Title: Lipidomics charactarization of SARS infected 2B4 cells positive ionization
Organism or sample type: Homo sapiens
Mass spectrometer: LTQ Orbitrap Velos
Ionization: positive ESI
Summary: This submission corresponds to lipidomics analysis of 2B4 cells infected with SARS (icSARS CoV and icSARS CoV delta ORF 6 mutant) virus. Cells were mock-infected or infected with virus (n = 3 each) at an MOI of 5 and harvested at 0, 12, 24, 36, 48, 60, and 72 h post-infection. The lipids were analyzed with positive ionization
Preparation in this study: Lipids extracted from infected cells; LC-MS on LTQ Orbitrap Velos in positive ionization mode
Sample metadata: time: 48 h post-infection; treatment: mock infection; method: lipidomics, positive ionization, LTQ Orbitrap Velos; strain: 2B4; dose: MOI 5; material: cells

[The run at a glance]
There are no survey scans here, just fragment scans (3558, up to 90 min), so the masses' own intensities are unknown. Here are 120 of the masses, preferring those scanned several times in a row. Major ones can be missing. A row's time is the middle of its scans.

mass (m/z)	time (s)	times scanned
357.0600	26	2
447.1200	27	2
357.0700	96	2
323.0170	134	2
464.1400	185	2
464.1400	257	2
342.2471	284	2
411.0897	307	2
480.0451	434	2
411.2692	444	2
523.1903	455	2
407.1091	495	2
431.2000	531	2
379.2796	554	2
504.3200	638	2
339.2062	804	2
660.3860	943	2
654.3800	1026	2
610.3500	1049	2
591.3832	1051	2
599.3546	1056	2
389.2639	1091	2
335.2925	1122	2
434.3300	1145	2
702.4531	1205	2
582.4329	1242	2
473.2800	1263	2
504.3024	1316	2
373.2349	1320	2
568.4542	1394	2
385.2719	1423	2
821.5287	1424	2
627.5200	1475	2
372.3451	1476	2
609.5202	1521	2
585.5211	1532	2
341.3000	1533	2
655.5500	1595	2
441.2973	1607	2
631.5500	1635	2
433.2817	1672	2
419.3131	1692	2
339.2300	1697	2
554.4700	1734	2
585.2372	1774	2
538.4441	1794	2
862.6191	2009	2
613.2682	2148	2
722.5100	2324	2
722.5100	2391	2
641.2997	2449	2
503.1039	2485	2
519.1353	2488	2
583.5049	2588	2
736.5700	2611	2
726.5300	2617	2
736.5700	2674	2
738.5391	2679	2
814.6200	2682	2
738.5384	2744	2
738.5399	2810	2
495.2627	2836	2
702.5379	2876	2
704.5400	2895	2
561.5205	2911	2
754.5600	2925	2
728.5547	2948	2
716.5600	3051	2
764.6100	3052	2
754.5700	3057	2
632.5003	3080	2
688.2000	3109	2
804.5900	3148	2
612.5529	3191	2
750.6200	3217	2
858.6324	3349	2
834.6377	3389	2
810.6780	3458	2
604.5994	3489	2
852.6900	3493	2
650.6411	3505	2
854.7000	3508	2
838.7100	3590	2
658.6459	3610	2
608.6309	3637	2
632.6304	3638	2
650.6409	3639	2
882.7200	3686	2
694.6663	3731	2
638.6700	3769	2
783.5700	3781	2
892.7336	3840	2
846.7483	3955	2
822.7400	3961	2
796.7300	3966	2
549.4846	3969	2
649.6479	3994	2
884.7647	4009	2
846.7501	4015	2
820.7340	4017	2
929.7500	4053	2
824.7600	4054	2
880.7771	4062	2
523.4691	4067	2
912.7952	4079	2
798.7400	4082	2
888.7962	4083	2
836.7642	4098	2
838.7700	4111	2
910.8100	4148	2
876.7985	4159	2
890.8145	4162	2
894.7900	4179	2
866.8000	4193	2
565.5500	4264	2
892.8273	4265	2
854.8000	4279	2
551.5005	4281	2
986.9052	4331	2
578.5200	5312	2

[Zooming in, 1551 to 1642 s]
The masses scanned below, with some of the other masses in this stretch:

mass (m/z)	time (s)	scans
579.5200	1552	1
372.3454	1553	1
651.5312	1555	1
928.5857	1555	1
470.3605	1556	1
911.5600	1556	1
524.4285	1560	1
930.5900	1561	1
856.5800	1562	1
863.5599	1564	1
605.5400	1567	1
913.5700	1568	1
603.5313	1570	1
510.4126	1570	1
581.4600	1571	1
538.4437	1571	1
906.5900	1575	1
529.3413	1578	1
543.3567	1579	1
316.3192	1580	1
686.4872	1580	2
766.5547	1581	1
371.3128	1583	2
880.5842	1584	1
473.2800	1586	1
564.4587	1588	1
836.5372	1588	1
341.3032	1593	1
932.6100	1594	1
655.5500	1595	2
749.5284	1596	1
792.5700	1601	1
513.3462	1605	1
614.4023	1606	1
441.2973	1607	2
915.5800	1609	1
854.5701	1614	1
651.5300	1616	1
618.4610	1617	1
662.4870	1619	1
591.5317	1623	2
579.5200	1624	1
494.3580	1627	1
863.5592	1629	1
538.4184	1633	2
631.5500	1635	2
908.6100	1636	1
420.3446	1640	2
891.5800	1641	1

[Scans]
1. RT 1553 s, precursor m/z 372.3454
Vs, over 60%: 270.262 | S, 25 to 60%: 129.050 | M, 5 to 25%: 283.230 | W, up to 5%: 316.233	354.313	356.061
Tentative composition C22H46NO3+. A better scan would help confirm this. Much of the strong signal is not assigned to this ion.

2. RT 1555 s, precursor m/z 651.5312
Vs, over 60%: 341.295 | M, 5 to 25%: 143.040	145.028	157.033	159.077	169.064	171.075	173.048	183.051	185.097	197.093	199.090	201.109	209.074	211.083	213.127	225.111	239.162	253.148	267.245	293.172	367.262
Composition C43H71O4+; not identified further. A better scan would help confirm this. Much of the strong signal is not assigned to this ion.

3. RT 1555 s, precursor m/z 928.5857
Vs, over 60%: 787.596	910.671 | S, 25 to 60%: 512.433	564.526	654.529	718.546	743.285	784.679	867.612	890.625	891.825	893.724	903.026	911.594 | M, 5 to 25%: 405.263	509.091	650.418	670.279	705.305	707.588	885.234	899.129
Tentative composition C49H87NO13P+. A better scan would help confirm this.

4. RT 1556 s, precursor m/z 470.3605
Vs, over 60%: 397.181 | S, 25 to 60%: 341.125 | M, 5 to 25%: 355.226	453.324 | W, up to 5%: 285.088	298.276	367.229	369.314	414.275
Composition C30H48NO3+; not identified further. A better scan would help confirm this. Much of the strong signal is not assigned to this ion.

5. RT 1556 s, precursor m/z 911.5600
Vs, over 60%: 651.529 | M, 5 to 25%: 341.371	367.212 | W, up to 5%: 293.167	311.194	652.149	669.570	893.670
Ion C49H84O13P+, likely [M+H]+ of C49H83O13P; structure open.

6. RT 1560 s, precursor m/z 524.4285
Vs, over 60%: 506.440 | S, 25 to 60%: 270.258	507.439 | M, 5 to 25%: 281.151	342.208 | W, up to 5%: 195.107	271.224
Composition C31H58NO5+; not identified further. A better scan would help confirm this.

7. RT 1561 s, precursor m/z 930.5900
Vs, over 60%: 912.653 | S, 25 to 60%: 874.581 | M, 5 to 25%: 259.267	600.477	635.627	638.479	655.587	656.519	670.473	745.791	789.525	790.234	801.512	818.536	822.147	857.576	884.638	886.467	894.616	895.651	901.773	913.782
Tentative composition C49H87NO13P+. What was isolated is the M+2 isotope of that ion.

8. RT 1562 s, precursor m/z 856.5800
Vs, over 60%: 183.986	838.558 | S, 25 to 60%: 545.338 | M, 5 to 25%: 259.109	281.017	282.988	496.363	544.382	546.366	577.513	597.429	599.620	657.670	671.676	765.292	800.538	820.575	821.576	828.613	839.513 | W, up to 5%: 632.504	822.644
Tentative composition C50H83NO8P+. A better scan would help confirm this.

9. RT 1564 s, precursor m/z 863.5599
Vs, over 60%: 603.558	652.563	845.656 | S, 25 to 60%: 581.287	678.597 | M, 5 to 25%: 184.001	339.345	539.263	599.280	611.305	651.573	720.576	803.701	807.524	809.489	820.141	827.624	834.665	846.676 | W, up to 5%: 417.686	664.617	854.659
Tentative composition C45H84O13P+. A better scan would help confirm this.

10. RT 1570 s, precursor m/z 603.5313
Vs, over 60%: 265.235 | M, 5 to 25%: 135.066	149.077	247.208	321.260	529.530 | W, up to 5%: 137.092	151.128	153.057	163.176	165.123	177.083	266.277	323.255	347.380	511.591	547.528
Composition C39H71O4+; not identified further. A better scan would help confirm this.

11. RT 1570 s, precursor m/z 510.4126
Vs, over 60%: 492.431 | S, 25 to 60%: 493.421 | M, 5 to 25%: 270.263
Tentative composition C30H56NO5+. A better scan would help confirm this. Much of the strong signal is not assigned to this ion.

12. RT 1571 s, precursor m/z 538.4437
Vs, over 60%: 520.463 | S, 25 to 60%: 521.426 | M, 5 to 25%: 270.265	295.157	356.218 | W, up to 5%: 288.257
Tentative composition C32H60NO5+. A better scan would help confirm this. Much of the strong signal is not assigned to this ion.

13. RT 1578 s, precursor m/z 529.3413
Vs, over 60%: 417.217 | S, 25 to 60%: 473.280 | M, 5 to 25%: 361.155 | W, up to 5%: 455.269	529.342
Tentative composition C32H50O4P+.
Fragment ions: 361.155: C20H26O4P+ | 417.217: C24H34O4P+ | 473.280: C28H42O4P+ loss of C4H8 | 529.342: precursor

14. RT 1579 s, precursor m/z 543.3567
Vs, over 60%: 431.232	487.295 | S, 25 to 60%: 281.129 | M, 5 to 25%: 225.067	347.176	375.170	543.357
Ion C33H52O4P+, likely [M+H]+ of C33H51O4P; structure open.
Fragment ions: 225.067: C11H14O3P+ | 281.129: C15H22O3P+ | 347.176: C20H28O3P+ | 375.170: C21H28O4P+ | 431.232: C25H36O4P+ | 487.295: C29H44O4P+ loss of C4H8 | 543.357: precursor

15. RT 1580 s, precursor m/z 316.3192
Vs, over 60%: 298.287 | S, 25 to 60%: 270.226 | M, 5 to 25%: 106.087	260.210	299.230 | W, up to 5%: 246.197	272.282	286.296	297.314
Tentative composition C19H42NO2+.

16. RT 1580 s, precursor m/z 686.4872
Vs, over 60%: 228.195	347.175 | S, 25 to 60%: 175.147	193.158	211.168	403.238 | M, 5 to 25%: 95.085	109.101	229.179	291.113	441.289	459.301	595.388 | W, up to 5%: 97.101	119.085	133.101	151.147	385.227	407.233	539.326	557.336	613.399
Candidate ion formulas, none certain: C41H69NO5P+, score 0.29. Fragments with one fitting formula: 109.101 C8H13+, 95.085 C7H11+.

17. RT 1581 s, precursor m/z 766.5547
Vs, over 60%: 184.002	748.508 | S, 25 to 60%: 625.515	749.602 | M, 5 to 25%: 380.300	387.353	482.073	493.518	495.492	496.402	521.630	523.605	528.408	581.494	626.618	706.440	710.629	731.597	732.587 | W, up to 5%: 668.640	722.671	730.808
Tentative composition C40H81NO10P+. Much of the strong signal is not assigned to this ion.

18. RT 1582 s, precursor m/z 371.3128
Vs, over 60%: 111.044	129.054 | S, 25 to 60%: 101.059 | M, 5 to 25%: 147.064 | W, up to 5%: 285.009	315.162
[M+H]+ of C22H42O4, probably Di(2-ethylhexyl) adipate, CCCCC(CC)COC(=O)CCCCC(=O)OCC(CC)CCCC.
Fragment ions: 101.059: C5H9O2+ | 111.044: C6H7O2+ | 129.054: C6H9O3+ | 147.064: C6H11O4+
Ranked candidates for C22H42O4 [M+H]+: 0.76 Di(2-ethylhexyl) adipate, CCCCC(CC)COC(=O)CCCCC(=O)OCC(CC)CCCC | 0.07 Dioctyl adipate, CCCCCCCCOC(=O)CCCCC(=O)OCCCCCCCC | 0.17 something else

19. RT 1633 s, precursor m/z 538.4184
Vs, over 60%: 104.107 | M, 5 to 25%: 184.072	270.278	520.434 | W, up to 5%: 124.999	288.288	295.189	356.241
Candidate ion formulas, none certain: C30H56N3O5+, score 0.70. If right, neutral C30H55N3O5, [M+H]+. If C30H56N3O5+: assigned ions: 288.288 C17H38NO2+, 270.278 C17H36NO+, 104.107 C5H14NO+.

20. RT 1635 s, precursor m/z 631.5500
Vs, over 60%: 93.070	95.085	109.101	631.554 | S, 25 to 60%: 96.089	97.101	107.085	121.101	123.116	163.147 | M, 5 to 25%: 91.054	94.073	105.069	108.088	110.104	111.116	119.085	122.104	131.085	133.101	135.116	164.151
Fragments with one fitting formula: 163.147 C12H19+, 135.116 C10H15+, 133.101 C10H13+, 131.085 C10H11+, 123.116 C9H15+, 121.101 C9H13+, 119.085 C9H11+, 111.116 C8H15+, 109.101 C8H13+, 107.085 C8H11+, 105.069 C8H9+, 97.101 C7H13+, 95.085 C7H11+, 93.070 C7H9+, 91.054 C7H7+. Commonly read as 91.054 (benzyl or tropylium), though other structures fit.

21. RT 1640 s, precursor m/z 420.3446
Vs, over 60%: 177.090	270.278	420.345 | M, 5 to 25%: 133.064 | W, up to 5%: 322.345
Tentative composition C26H46NO3+.
Fragment ions: 133.064: C9H9O+ | 177.090: C11H13O2+ | 270.278: C17H36NO+ | 420.345: precursor

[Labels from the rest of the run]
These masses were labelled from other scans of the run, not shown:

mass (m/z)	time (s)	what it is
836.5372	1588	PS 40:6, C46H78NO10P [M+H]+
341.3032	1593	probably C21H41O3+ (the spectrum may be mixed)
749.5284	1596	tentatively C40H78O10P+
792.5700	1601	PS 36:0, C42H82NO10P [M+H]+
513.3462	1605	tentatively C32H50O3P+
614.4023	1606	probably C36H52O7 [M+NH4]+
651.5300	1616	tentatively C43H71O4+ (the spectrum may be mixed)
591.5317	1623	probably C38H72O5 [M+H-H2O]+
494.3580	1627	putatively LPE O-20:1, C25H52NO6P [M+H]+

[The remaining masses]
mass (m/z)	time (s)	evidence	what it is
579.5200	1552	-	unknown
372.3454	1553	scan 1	tentatively C22H46NO3+ (the spectrum may be mixed)
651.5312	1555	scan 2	probably C43H71O4+ (the spectrum may be mixed)
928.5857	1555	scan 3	tentatively C49H87NO13P+
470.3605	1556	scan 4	probably C30H48NO3+ (the spectrum may be mixed)
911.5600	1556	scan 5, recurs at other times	probably C49H83O13P [M+H]+ (perhaps background, or a peak's tail)
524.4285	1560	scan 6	probably C31H58NO5+
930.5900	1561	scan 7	perhaps an isotope peak of C49H87NO13P+
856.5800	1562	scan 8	tentatively C50H83NO8P+
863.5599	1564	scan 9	tentatively C45H84O13P+
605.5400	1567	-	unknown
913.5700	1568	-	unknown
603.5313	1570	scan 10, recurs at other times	probably C39H71O4+ (perhaps background, or a peak's tail)
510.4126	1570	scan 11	tentatively C30H56NO5+ (the spectrum may be mixed)
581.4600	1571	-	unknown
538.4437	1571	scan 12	tentatively C32H60NO5+ (the spectrum may be mixed)
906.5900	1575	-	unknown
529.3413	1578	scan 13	tentatively C32H50O4P+
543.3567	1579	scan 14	probably C33H51O4P [M+H]+
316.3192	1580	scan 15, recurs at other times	tentatively C19H42NO2+ (perhaps background, or a peak's tail)
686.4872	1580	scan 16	unknown
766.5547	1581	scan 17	tentatively C40H81NO10P+ (the spectrum may be mixed)
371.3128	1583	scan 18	likely Di(2-ethylhexyl) adipate, C22H42O4 [M+H]+, usually a lab contaminant
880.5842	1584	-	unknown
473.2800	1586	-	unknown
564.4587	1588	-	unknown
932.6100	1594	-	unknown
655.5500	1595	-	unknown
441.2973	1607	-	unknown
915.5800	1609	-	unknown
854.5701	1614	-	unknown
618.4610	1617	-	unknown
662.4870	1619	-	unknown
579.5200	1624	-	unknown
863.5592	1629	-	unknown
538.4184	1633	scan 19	unknown
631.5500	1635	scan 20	unknown
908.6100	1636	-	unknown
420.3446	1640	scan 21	tentatively C26H46NO3+
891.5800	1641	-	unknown